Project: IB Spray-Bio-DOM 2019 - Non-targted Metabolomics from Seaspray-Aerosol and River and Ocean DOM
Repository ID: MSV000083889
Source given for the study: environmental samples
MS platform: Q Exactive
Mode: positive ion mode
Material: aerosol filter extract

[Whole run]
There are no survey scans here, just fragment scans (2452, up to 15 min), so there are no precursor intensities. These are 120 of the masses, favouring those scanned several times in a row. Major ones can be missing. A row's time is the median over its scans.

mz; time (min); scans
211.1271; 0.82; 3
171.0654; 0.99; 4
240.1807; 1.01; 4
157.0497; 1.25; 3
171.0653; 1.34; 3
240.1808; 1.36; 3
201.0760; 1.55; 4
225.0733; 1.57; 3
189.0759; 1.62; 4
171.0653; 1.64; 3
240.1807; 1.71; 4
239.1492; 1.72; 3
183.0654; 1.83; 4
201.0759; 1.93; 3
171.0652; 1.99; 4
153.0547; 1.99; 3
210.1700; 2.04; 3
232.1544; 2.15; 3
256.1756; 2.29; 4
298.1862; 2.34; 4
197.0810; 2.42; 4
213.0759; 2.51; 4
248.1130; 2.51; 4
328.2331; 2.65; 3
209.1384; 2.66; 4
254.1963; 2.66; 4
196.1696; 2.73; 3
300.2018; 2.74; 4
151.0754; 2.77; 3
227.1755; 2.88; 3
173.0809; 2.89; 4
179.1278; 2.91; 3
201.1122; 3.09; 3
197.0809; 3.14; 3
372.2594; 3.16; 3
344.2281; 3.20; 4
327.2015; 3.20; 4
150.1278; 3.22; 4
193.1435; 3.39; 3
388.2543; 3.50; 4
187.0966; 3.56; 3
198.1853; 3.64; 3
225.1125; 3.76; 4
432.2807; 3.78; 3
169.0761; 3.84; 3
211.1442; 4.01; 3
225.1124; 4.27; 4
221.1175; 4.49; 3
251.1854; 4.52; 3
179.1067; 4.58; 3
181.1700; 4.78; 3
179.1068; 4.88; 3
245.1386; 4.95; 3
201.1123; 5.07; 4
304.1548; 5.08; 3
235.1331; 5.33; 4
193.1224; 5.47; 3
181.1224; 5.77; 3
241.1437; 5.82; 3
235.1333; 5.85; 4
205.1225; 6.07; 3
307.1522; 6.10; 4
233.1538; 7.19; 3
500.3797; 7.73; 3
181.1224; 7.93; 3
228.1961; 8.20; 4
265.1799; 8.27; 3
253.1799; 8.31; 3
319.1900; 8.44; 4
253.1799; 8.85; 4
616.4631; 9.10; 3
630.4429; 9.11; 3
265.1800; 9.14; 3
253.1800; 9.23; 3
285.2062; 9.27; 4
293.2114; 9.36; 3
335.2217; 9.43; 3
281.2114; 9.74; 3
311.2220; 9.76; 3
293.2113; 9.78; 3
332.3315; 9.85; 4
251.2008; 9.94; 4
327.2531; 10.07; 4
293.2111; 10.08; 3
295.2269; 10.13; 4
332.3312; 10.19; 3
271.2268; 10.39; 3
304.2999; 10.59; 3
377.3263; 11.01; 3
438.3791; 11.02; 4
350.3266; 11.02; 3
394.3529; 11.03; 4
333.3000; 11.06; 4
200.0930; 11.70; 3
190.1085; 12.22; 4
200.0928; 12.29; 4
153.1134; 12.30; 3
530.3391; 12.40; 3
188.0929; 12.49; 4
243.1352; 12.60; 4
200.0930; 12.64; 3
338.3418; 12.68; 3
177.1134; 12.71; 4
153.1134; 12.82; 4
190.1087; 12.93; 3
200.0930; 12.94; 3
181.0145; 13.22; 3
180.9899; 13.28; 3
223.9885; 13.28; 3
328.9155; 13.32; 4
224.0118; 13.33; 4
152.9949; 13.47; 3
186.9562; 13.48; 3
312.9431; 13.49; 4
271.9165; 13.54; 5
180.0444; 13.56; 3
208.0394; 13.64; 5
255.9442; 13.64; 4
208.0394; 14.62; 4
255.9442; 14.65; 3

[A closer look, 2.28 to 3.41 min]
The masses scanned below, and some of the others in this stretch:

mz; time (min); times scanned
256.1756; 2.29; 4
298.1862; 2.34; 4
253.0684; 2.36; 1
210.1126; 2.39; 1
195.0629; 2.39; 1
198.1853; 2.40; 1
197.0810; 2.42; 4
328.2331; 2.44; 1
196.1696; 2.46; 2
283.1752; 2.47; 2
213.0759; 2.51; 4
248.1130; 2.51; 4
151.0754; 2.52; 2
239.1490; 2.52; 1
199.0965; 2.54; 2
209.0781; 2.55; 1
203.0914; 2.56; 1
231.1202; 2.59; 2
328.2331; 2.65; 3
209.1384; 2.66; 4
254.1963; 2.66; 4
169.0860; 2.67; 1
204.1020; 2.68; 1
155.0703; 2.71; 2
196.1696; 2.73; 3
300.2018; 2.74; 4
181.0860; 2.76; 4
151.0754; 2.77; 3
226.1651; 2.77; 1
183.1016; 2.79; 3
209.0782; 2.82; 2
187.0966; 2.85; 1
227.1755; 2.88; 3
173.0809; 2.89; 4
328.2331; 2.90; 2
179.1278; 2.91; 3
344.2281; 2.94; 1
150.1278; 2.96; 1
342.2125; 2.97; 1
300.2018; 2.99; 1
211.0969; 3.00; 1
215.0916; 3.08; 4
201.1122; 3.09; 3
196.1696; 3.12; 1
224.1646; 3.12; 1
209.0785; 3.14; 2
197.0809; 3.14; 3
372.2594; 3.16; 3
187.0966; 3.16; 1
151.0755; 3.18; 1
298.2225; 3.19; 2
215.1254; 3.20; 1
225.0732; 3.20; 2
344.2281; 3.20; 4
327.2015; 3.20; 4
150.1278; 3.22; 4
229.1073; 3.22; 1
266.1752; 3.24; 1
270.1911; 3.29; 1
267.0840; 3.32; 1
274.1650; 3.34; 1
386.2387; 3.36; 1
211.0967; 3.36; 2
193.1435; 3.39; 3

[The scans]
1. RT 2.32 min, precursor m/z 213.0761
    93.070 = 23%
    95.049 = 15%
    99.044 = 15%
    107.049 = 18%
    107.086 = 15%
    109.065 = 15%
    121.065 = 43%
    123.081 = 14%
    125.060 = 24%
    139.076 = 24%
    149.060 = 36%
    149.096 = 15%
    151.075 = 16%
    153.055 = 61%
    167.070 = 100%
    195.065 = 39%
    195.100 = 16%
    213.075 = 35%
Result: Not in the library, but it fragments like Hydroxyphenyllactic acid (O=C(O)C(O)Cc1ccc(O)cc1) offset by +30.0106 = +CH2O. (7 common, 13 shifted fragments) Ion C10H13O5+, neutral C10H12O5. The link is tentative.
Peak assignments:
93.070: C7H9+
95.049: C6H7O+
107.049: C7H7O+
109.065: C7H9O+
121.065: C8H9O+ (loss of C2H4O4)
125.060: C7H9O2+ (loss of C3H4O3)
139.076: C8H11O2+ (loss of C2H2O3)
149.060: C9H9O2+ (loss of CH2O2 + H2O)
153.055: C8H9O3+ (loss of C2H4O2)
167.070: C9H11O3+ (loss of CH2O2)
195.065: C10H11O4+ (loss of H2O)
213.075: C10H13O5+ precursor

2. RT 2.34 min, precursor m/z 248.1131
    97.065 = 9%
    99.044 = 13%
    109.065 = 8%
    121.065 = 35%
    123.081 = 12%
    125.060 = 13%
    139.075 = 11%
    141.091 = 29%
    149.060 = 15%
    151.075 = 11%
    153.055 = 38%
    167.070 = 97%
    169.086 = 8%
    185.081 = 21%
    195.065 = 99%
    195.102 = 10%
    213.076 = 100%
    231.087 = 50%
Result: C10H18NO6+; most likely C10H14O6 as [M+NH4]+. No structure assigned. (p = 0.99).
Peak assignments:
97.065: C6H9O+
99.044: C5H7O2+
109.065: C7H9O+
121.065: C8H9O+
125.060: C7H9O2+
139.075: C8H11O2+
141.091: C8H13O2+
149.060: C9H9O2+
151.075: C9H11O2+
153.055: C8H9O3+
167.070: C9H11O3+
169.086: C9H13O3+ (loss of CH5NO3)
185.081: C9H13O4+ (loss of CH5NO2)
195.065: C10H11O4+ (loss of 2 H2O + NH3)
213.076: C10H13O5+ (loss of H2O + NH3)
231.087: C10H15O6+ (loss of NH3)

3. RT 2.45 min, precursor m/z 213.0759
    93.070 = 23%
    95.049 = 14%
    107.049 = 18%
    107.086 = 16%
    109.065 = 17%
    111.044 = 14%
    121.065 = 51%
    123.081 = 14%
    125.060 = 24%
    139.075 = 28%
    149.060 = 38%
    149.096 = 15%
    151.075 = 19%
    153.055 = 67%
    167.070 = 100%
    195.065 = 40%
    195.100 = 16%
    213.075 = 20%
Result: Elutes with scan 2, and together they fit one molecule, C10H14O6, as [M+NH4]+ there and [M+H-H2O]+ here. So this ion is probably C10H13O5+.
Peak assignments:
93.070: C7H9+
95.049: C6H7O+
107.049: C7H7O+
109.065: C7H9O+
121.065: C8H9O+ (loss of C2H4O4)
125.060: C7H9O2+ (loss of C3H4O3)
139.075: C8H11O2+ (loss of C2H2O3)
149.060: C9H9O2+ (loss of CH2O2 + H2O)
153.055: C8H9O3+ (loss of C2H4O2)
167.070: C9H11O3+ (loss of CH2O2)
195.065: C10H11O4+ (loss of H2O)
213.075: C10H13O5+ precursor

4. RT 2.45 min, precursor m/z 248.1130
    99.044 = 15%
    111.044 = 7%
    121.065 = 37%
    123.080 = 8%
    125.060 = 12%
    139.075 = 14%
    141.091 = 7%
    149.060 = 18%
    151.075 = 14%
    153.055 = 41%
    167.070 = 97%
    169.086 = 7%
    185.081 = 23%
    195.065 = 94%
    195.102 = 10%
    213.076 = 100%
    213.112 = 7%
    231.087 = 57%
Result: C10H18NO6+; most likely C10H14O6 as [M+NH4]+. No structure assigned. (p = 0.99).
Peak assignments:
99.044: C5H7O2+
111.044: C6H7O2+
121.065: C8H9O+
125.060: C7H9O2+
139.075: C8H11O2+
141.091: C8H13O2+
149.060: C9H9O2+
151.075: C9H11O2+
153.055: C8H9O3+
167.070: C9H11O3+
169.086: C9H13O3+ (loss of CH5NO3)
185.081: C9H13O4+ (loss of CH5NO2)
195.065: C10H11O4+ (loss of 2 H2O + NH3)
213.076: C10H13O5+ (loss of H2O + NH3)
231.087: C10H15O6+ (loss of NH3)

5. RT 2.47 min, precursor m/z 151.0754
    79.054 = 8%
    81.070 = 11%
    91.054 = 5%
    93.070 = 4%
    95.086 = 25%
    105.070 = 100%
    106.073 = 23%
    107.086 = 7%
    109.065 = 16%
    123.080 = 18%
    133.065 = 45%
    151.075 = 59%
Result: The ion is C9H11O2+. (p = 1.00).
Peak assignments:
79.054: C6H7+ (loss of C3H4O2)
81.070: C6H9+ (loss of C3H2O2)
91.054: C7H7+ (loss of C2H4O2)
95.086: C7H11+ (loss of C2O2)
105.070: C8H9+ (loss of CH2O2)
107.086: C8H11+ (loss of CO2)
109.065: C7H9O+ (loss of C2H2O)
133.065: C9H9O+ (loss of H2O)
151.075: C9H11O2+ precursor

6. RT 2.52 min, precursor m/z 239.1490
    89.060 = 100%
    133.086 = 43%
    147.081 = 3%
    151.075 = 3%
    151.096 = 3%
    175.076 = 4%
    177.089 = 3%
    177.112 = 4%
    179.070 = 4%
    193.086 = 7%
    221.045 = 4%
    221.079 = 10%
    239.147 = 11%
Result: The ion is C10H23O6+. (p = 1.00). Likely class: Organooxygen compounds. May be an in-source fragment.
Peak assignments:
89.060: C4H9O2+
239.147: C10H23O6+ precursor

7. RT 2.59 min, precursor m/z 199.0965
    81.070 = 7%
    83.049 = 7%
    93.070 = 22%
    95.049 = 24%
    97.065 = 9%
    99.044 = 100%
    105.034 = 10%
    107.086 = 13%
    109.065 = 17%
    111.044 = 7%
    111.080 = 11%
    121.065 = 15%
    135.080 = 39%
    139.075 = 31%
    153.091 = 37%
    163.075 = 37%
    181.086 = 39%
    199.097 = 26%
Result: C10H15O4+; most likely C10H14O4 as [M+H]+. No structure assigned. (p = 0.83).
Structure candidates for C10H14O4 [M+H]+, most likely first:
1-(2-methyl-5-oxooxolan-2-yl)pentane-1,4-dione, CC(=O)CCC(=O)C1(C)CCC(=O)O1 (0.20)
none of these (0.80)
Peak assignments:
81.070: C6H9+
83.049: C5H7O+
93.070: C7H9+
95.049: C6H7O+
97.065: C6H9O+
99.044: C5H7O2+
105.034: C7H5O+
107.086: C8H11+ (loss of C2H4O4)
109.065: C7H9O+ (loss of C3H6O3)
111.044: C6H7O2+ (loss of C4H8O2)
111.080: C7H11O+ (loss of C3H4O3)
121.065: C8H9O+ (loss of C2H6O3)
139.075: C8H11O2+ (loss of C2H4O2)
153.091: C9H13O2+ (loss of CH2O2)
163.075: C10H11O2+ (loss of 2 H2O)
181.086: C10H13O3+ (loss of H2O)
199.097: C10H15O4+ precursor

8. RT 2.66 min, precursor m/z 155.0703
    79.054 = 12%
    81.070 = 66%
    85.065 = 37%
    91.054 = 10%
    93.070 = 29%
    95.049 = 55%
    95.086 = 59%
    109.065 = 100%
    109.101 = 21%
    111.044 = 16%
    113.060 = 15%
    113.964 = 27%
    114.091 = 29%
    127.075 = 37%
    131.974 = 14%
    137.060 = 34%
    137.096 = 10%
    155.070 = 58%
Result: The ion is C8H11O3+. (p = 0.99).
Peak assignments:
79.054: C6H7+ (loss of C2H4O3)
81.070: C6H9+ (loss of C2H2O3)
85.065: C5H9O+ (loss of C3H2O2)
91.054: C7H7+ (loss of CH2O2 + H2O)
93.070: C7H9+ (loss of CH2O3)
95.049: C6H7O+ (loss of C2H4O2)
109.065: C7H9O+ (loss of CH2O2)
111.044: C6H7O2+ (loss of C2H4O)
113.060: C6H9O2+ (loss of C2H2O)
127.075: C7H11O2+ (loss of CO)
137.060: C8H9O2+ (loss of H2O)
155.070: C8H11O3+ precursor

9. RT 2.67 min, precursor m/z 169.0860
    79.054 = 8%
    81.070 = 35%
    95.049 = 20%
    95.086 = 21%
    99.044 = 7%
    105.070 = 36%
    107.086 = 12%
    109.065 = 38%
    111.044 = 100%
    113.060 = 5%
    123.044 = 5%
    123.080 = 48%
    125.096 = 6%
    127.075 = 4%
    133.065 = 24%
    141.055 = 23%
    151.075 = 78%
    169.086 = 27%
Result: The ion is C9H13O3+. (p = 1.00).
Peak assignments:
79.054: C6H7+ (loss of C3H6O3)
81.070: C6H9+ (loss of C3H4O3)
95.049: C6H7O+ (loss of C3H6O2)
95.086: C7H11+ (loss of C2H2O3)
99.044: C5H7O2+ (loss of C4H6O)
105.070: C8H9+ (loss of CH2O2 + H2O)
107.086: C8H11+ (loss of CH2O3)
109.065: C7H9O+ (loss of C2H4O2)
111.044: C6H7O2+ (loss of C3H6O)
113.060: C6H9O2+ (loss of C3H4O)
123.044: C7H7O2+ (loss of C2H6O)
125.096: C8H13O+ (loss of CO2)
127.075: C7H11O2+ (loss of C2H2O)
133.065: C9H9O+ (loss of 2 H2O)
141.055: C7H9O3+ (loss of C2H4)
151.075: C9H11O2+ (loss of H2O)
169.086: C9H13O3+ precursor

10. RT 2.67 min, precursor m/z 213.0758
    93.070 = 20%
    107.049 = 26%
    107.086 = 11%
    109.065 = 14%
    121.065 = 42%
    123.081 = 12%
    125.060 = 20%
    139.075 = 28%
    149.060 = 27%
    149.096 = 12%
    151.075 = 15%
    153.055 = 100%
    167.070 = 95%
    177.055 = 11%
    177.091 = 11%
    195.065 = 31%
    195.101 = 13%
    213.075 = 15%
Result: This mass peaks at the same time as that of scan 2, and the two masses fit one molecule, C10H14O6, as [M+NH4]+ there and [M+H-H2O]+ here. So this ion is probably C10H13O5+.
Peak assignments:
93.070: C7H9+
107.049: C7H7O+
109.065: C7H9O+
121.065: C8H9O+ (loss of C2H4O4)
125.060: C7H9O2+ (loss of C3H4O3)
139.075: C8H11O2+ (loss of C2H2O3)
149.060: C9H9O2+ (loss of CH2O2 + H2O)
153.055: C8H9O3+ (loss of C2H4O2)
167.070: C9H11O3+ (loss of CH2O2)
177.055: C10H9O3+ (loss of 2 H2O)
195.065: C10H11O4+ (loss of H2O)
213.075: C10H13O5+ precursor

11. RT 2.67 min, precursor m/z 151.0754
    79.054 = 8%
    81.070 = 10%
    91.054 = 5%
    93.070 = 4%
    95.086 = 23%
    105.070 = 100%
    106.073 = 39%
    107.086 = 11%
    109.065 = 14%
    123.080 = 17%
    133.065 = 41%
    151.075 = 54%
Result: The ion is C9H11O2+. (p = 1.00).
Peak assignments:
79.054: C6H7+ (loss of C3H4O2)
81.070: C6H9+ (loss of C3H2O2)
91.054: C7H7+ (loss of C2H4O2)
93.070: C7H9+ (loss of C2H2O2)
95.086: C7H11+ (loss of C2O2)
105.070: C8H9+ (loss of CH2O2)
107.086: C8H11+ (loss of CO2)
109.065: C7H9O+ (loss of C2H2O)
133.065: C9H9O+ (loss of H2O)
151.075: C9H11O2+ precursor

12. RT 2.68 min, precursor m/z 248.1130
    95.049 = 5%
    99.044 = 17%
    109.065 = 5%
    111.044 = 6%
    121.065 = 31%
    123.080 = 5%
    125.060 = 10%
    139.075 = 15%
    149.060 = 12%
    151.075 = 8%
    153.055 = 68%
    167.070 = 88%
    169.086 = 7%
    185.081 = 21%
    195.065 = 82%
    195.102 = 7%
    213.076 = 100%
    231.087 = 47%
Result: C10H18NO6+; most likely C10H14O6 as [M+NH4]+. No structure assigned. (p = 0.99).
Peak assignments:
95.049: C6H7O+
99.044: C5H7O2+
109.065: C7H9O+
111.044: C6H7O2+
121.065: C8H9O+
125.060: C7H9O2+
139.075: C8H11O2+
149.060: C9H9O2+
151.075: C9H11O2+
153.055: C8H9O3+
167.070: C9H11O3+
169.086: C9H13O3+ (loss of CH5NO3)
185.081: C9H13O4+ (loss of CH5NO2)
195.065: C10H11O4+ (loss of 2 H2O + NH3)
213.076: C10H13O5+ (loss of H2O + NH3)
231.087: C10H15O6+ (loss of NH3)

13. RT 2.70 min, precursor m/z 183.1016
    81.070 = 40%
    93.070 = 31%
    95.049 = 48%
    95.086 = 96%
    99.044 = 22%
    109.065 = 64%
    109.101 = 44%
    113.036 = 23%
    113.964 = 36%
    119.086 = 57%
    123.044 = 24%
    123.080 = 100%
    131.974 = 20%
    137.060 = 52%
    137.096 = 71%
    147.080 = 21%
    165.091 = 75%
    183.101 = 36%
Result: The ion is C10H15O3+. (p = 1.00).
Peak assignments:
81.070: C6H9+
93.070: C7H9+ (loss of C3H6O3)
95.049: C6H7O+ (loss of C4H8O2)
95.086: C7H11+ (loss of C3H4O3)
99.044: C5H7O2+ (loss of C5H8O)
109.065: C7H9O+ (loss of C3H6O2)
109.101: C8H13+ (loss of C2H2O3)
119.086: C9H11+ (loss of CH2O2 + H2O)
123.044: C7H7O2+ (loss of C3H8O)
137.060: C8H9O2+ (loss of C2H6O)
137.096: C9H13O+ (loss of CH2O2)
147.080: C10H11O+ (loss of 2 H2O)
165.091: C10H13O2+ (loss of H2O)
183.101: C10H15O3+ precursor

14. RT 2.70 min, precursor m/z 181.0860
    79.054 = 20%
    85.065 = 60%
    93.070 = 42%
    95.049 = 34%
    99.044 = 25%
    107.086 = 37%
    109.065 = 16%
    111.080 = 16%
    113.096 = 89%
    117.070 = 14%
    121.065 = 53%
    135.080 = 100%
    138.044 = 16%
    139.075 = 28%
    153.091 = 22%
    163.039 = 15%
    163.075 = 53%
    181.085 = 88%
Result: The ion is C10H13O3+. (p = 1.00).
Peak assignments:
79.054: C6H7+
85.065: C5H9O+ (loss of C5H4O2)
93.070: C7H9+ (loss of C3H4O3)
95.049: C6H7O+ (loss of C4H6O2)
99.044: C5H7O2+ (loss of C5H6O)
107.086: C8H11+ (loss of C2H2O3)
109.065: C7H9O+ (loss of C3H4O2)
111.080: C7H11O+ (loss of C3H2O2)
117.070: C9H9+ (loss of CH2O2 + H2O)
121.065: C8H9O+ (loss of C2H4O2)
139.075: C8H11O2+ (loss of C2H2O)
153.091: C9H13O2+ (loss of CO)
163.075: C10H11O2+ (loss of H2O)
181.085: C10H13O3+ precursor

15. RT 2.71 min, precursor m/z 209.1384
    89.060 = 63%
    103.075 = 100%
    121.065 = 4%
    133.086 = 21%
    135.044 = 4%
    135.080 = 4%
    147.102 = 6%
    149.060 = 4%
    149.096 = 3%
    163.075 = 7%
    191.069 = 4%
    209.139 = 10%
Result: The ion is C9H21O5+. (p = 1.00). Likely class: Organooxygen compounds.
Peak assignments:
89.060: C4H9O2+
103.075: C5H11O2+
121.065: C8H9O+
147.102: C7H15O3+ (loss of C2H6O2)
209.139: C9H21O5+ precursor

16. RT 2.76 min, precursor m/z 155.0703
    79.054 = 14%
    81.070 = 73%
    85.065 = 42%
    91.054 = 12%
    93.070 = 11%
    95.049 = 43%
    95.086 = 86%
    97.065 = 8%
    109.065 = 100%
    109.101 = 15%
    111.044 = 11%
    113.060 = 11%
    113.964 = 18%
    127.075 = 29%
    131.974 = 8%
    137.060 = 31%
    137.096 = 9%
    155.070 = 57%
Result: Level 3: related to the [M+H]+ ion of 2-(hydroxymethyl)benzoic acid, O=C(O)c1ccccc1CO, with +H2 (+2.0157 Da). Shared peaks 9, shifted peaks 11. That gives C8H10O3 ([M+H]+). The formula is firmer than the structure.
Peak assignments:
79.054: C6H7+ (loss of C2H4O3)
81.070: C6H9+ (loss of C2H2O3)
85.065: C5H9O+ (loss of C3H2O2)
91.054: C7H7+ (loss of CH2O2 + H2O)
93.070: C7H9+ (loss of CH2O3)
95.049: C6H7O+ (loss of C2H4O2)
97.065: C6H9O+ (loss of C2H2O2)
109.065: C7H9O+ (loss of CH2O2)
111.044: C6H7O2+ (loss of C2H4O)
113.060: C6H9O2+ (loss of C2H2O)
127.075: C7H11O2+ (loss of CO)
137.060: C8H9O2+ (loss of H2O)
155.070: C8H11O3+ precursor

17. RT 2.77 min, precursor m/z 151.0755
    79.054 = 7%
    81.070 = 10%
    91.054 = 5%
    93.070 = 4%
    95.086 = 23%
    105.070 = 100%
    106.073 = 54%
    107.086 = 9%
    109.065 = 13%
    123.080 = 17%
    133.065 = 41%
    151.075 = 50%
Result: The ion is C9H11O2+. (p = 1.00).
Peak assignments:
79.054: C6H7+ (loss of C3H4O2)
81.070: C6H9+ (loss of C3H2O2)
91.054: C7H7+ (loss of C2H4O2)
95.086: C7H11+ (loss of C2O2)
105.070: C8H9+ (loss of CH2O2)
107.086: C8H11+ (loss of CO2)
109.065: C7H9O+ (loss of C2H2O)
133.065: C9H9O+ (loss of H2O)
151.075: C9H11O2+ precursor

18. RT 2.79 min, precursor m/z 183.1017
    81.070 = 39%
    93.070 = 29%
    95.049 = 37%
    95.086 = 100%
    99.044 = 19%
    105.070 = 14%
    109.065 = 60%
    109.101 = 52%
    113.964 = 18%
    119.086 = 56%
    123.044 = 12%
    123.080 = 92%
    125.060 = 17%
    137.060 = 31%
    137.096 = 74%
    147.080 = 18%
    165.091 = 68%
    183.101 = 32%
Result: The ion is C10H15O3+. (p = 1.00).
Peak assignments:
81.070: C6H9+
93.070: C7H9+ (loss of C3H6O3)
95.049: C6H7O+ (loss of C4H8O2)
95.086: C7H11+ (loss of C3H4O3)
99.044: C5H7O2+ (loss of C5H8O)
105.070: C8H9+ (loss of C2H6O3)
109.065: C7H9O+ (loss of C3H6O2)
109.101: C8H13+ (loss of C2H2O3)
119.086: C9H11+ (loss of CH2O2 + H2O)
123.044: C7H7O2+ (loss of C3H8O)
125.060: C7H9O2+ (loss of C3H6O)
137.060: C8H9O2+ (loss of C2H6O)
137.096: C9H13O+ (loss of CH2O2)
147.080: C10H11O+ (loss of 2 H2O)
165.091: C10H13O2+ (loss of H2O)
183.101: C10H15O3+ precursor

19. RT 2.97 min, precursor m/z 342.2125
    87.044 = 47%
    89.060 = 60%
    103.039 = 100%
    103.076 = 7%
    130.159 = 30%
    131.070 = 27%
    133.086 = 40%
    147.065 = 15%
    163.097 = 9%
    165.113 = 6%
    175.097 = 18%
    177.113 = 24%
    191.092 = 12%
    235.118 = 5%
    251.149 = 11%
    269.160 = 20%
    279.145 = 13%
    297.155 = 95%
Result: The ion is C14H32NO8+. (p = 0.98).
Peak assignments:
87.044: C4H7O2+
89.060: C4H9O2+
103.039: C4H7O3+
103.076: C5H11O2+
131.070: C6H11O3+
147.065: C6H11O4+
163.097: C7H15O4+
165.113: C7H17O4+
175.097: C8H15O4+
177.113: C8H17O4+
251.149: C11H23O6+ (loss of C3H9NO2)
269.160: C11H25O7+ (loss of C3H7NO)
279.145: C12H23O7+
297.155: C12H25O8+ (loss of C2H7N)

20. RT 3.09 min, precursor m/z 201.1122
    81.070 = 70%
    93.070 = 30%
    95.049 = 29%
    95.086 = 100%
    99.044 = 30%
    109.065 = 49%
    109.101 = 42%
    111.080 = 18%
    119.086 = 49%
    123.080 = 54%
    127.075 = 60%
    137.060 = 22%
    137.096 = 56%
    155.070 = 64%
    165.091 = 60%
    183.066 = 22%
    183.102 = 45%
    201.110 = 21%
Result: The ion is C10H17O4+. (p = 1.00).
Peak assignments:
81.070: C6H9+
93.070: C7H9+
95.049: C6H7O+
95.086: C7H11+
99.044: C5H7O2+
109.065: C7H9O+ (loss of C3H8O3)
109.101: C8H13+ (loss of C2H4O4)
111.080: C7H11O+ (loss of C3H6O3)
119.086: C9H11+
127.075: C7H11O2+ (loss of C3H6O2)
137.060: C8H9O2+
137.096: C9H13O+ (loss of CH2O2 + H2O)
155.070: C8H11O3+ (loss of C2H6O)
165.091: C10H13O2+ (loss of 2 H2O)
183.102: C10H15O3+ (loss of H2O)
201.110: C10H17O4+ precursor

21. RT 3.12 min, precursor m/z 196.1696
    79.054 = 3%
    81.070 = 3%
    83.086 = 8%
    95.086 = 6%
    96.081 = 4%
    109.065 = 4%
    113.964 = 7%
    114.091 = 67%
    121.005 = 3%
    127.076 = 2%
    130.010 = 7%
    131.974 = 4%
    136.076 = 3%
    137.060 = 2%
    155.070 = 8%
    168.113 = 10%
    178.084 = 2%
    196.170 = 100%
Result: The ion is C12H22NO+. (p = 0.99).
Structure candidates for C12H23NO2 [M+H-H2O]+, most likely first:
6-(cyclohexylamino)hexanoic acid, O=C(O)CCCCCNC1CCCCC1 (0.18)
none of these (0.82)
Peak assignments:
79.054: C6H7+
83.086: C6H11+
95.086: C7H11+
96.081: C6H10N+
109.065: C7H9O+ (loss of C5H13N)
114.091: C6H12NO+ (loss of C6H10)
196.170: C12H22NO+ precursor

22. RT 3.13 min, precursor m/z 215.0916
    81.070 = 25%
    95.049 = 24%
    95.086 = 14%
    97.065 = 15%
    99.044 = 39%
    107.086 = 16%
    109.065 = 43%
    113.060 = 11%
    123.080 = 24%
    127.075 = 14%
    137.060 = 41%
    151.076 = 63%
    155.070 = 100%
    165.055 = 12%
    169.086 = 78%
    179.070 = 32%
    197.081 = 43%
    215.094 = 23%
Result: The ion is C10H15O5+. (p = 1.00).
Peak assignments:
81.070: C6H9+
95.049: C6H7O+
95.086: C7H11+
97.065: C6H9O+
99.044: C5H7O2+
107.086: C8H11+
109.065: C7H9O+
113.060: C6H9O2+
127.075: C7H11O2+ (loss of C3H4O3)
137.060: C8H9O2+ (loss of C2H6O3)
151.076: C9H11O2+ (loss of CH2O2 + H2O)
155.070: C8H11O3+ (loss of C2H4O2)
165.055: C9H9O3+
169.086: C9H13O3+ (loss of CH2O2)
179.070: C10H11O3+ (loss of 2 H2O)
197.081: C10H13O4+ (loss of H2O)
215.094: C10H15O5+ precursor

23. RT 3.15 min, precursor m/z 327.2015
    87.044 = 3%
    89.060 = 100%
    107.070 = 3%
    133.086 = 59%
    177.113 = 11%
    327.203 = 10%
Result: The ion is C14H31O8+. (p = 1.00). Likely class: Organooxygen compounds.
Peak assignments:
89.060: C4H9O2+
177.113: C8H17O4+
327.203: C14H31O8+ precursor

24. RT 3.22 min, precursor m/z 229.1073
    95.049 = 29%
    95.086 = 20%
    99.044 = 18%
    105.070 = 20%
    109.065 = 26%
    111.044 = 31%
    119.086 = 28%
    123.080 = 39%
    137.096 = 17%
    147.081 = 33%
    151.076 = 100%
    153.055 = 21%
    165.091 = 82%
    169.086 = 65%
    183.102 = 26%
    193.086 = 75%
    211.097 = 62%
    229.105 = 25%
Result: C11H17O5+; most likely C11H16O5 as [M+H]+. No structure assigned. (p = 0.89).
Peak assignments:
95.049: C6H7O+
95.086: C7H11+
99.044: C5H7O2+
105.070: C8H9+
109.065: C7H9O+
111.044: C6H7O2+
119.086: C9H11+
137.096: C9H13O+ (loss of C2H4O4)
147.081: C10H11O+
151.076: C9H11O2+ (loss of C2H6O3)
153.055: C8H9O3+ (loss of C3H8O2)
165.091: C10H13O2+ (loss of CH2O2 + H2O)
169.086: C9H13O3+ (loss of C2H4O2)
183.102: C10H15O3+ (loss of CH2O2)
193.086: C11H13O3+ (loss of 2 H2O)
211.097: C11H15O4+ (loss of H2O)
229.105: C11H17O5+ precursor

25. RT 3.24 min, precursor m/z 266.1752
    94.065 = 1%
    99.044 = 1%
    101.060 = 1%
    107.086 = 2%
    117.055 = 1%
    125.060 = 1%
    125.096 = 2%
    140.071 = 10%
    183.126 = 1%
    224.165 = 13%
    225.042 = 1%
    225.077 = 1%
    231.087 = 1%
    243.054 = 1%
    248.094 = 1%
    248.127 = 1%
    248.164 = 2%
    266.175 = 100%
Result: The ion is C15H24NO3+. (p = 0.99).
Peak assignments:
94.065: C6H8N+
99.044: C5H7O2+
101.060: C5H9O2+
107.086: C8H11+
117.055: C5H9O3+
125.060: C7H9O2+
125.096: C8H13O+
140.071: C7H10NO2+
224.165: C13H22NO2+ (loss of C2H2O)
248.164: C15H22NO2+ (loss of H2O)
266.175: C15H24NO3+ precursor

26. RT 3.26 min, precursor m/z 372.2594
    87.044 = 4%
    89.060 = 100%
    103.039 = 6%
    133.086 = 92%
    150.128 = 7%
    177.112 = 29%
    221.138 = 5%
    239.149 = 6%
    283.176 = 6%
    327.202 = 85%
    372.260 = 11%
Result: C16H38NO8+; most likely C16H34O8 as [M+NH4]+. No structure assigned. (p = 0.95). Likely class: Organooxygen compounds.
Structure candidates for C16H34O8 [M+NH4]+, most likely first:
CCOCCOCCOCCOCCOCCOCCOCCO (0.20)
none of these (0.80)
Peak assignments:
89.060: C4H9O2+
103.039: C4H7O3+
150.128: C10H16N+
177.112: C8H17O4+
239.149: C10H23O6+
283.176: C12H27O7+ (loss of C4H11NO)
327.202: C14H31O8+ (loss of C2H7N)
372.260: C16H38NO8+ precursor

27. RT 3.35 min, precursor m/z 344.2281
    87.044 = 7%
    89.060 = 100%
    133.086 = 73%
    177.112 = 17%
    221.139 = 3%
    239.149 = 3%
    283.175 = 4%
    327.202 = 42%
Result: [M+NH4]+ of C14H30O8; best candidate, uncertain: heptaethylene glycol, OCCOCCOCCOCCOCCOCCOCCO. (p = 0.56).
Structure candidates for C14H30O8 [M+NH4]+, most likely first:
heptaethylene glycol, OCCOCCOCCOCCOCCOCCOCCO (0.56)
none of these (0.44)
Peak assignments:
87.044: C4H7O2+
89.060: C4H9O2+
177.112: C8H17O4+
327.202: C14H31O8+ (loss of NH3)

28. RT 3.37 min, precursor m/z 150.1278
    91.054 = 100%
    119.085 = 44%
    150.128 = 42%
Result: The ion is C10H16N+. (p = 1.00). Likely class: Benzene and substituted derivatives.
Peak assignments:
91.054: C7H7+ (loss of C3H9N)
119.085: C9H11+ (loss of CH5N)
150.128: C10H16N+ precursor

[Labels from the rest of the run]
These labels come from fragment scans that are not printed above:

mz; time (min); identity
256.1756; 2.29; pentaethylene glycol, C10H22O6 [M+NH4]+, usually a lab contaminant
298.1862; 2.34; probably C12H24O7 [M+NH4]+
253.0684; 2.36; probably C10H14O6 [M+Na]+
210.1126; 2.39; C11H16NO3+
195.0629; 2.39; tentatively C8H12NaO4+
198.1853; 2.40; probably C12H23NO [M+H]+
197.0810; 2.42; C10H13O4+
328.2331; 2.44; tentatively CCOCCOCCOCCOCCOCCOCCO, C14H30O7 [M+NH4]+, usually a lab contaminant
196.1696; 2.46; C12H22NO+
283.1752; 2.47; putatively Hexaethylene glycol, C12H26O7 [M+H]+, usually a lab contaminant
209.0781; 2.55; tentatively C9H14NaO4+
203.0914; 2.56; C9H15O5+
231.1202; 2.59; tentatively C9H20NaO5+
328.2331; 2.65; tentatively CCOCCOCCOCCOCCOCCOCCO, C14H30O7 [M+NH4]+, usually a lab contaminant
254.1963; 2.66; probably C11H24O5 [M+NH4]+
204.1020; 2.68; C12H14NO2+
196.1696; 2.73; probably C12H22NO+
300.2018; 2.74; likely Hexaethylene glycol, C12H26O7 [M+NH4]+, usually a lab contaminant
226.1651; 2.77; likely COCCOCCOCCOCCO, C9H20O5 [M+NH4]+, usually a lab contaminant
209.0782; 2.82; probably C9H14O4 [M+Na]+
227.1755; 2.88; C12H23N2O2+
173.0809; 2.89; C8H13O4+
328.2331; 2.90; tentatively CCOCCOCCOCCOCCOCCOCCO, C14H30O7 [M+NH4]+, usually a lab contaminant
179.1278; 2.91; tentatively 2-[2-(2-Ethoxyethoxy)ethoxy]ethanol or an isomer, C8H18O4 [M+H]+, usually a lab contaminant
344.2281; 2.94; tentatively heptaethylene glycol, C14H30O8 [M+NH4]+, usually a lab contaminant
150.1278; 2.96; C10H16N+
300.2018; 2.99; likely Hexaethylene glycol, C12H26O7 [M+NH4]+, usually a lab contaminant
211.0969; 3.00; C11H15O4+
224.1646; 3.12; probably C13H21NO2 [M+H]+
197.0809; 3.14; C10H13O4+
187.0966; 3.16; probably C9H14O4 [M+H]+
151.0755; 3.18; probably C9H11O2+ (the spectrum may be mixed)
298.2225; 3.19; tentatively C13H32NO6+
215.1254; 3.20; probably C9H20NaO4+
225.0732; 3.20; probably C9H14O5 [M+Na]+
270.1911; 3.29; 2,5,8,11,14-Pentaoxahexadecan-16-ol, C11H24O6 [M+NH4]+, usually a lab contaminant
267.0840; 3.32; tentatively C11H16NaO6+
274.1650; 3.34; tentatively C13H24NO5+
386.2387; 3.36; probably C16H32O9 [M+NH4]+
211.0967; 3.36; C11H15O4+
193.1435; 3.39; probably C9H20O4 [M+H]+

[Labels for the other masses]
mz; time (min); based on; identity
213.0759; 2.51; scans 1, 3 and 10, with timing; probably [M+H-H2O]+ of the molecule that gives 248.1130 (C10H14O6)
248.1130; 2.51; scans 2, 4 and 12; probably C10H14O6 [M+NH4]+
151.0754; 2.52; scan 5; C9H11O2+
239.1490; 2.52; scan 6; C10H23O6+
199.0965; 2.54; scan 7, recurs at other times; probably C10H14O4 [M+H]+ (perhaps background, or a peak's tail)
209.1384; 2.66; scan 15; C9H21O5+
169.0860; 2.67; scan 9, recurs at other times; C9H13O3+ (perhaps background, or a peak's tail)
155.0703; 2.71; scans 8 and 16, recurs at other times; probably C8H10O3 [M+H]+ (perhaps background, or a peak's tail)
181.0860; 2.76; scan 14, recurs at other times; C10H13O3+ (perhaps background, or a peak's tail)
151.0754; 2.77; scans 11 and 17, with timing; probably [M+H-2H2O]+ of the molecule that gives 209.0782 (C9H14O4)
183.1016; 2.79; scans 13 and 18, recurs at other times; C10H15O3+ (perhaps background, or a peak's tail)
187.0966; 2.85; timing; probably [M+H]+ of the molecule that gives 209.0782 (C9H14O4)
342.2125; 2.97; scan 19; C14H32NO8+
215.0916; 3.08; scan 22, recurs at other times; C10H15O5+ (perhaps background, or a peak's tail)
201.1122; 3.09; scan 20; C10H17O4+
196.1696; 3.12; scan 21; C12H22NO+
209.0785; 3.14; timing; probably [M+Na]+ of the molecule that gives 187.0966 (C9H14O4)
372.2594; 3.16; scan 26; probably C16H34O8 [M+NH4]+, in a PEG-type series, so probably a contaminant
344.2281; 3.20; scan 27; tentatively heptaethylene glycol, C14H30O8 [M+NH4]+, usually a lab contaminant
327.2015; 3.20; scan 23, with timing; probably [M+H]+ of the molecule that gives 344.2281 (tentatively heptaethylene glycol), usually a lab contaminant
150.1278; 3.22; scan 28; C10H16N+
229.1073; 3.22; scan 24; probably C11H16O5 [M+H]+
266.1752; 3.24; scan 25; C15H24NO3+

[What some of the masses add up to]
- At 2.51 min, 2 masses probably come from one molecule, C10H14O6: 248.1130 [M+NH4]+ and 213.0759 [M+H-H2O]+.
- At 2.82 min, 3 masses probably come from one molecule, C9H14O4: 209.0782 [M+Na]+, 187.0966 [M+H]+ and 151.0754 [M+H-2H2O]+.
- At 3.16 min, 2 masses probably come from one molecule, C9H14O4: 187.0966 [M+H]+ and 209.0785 [M+Na]+.
- At 3.20 min, 2 masses probably come from one molecule, tentatively heptaethylene glycol (C14H30O8), usually a lab contaminant: 344.2281 [M+NH4]+ and 327.2015 [M+H]+.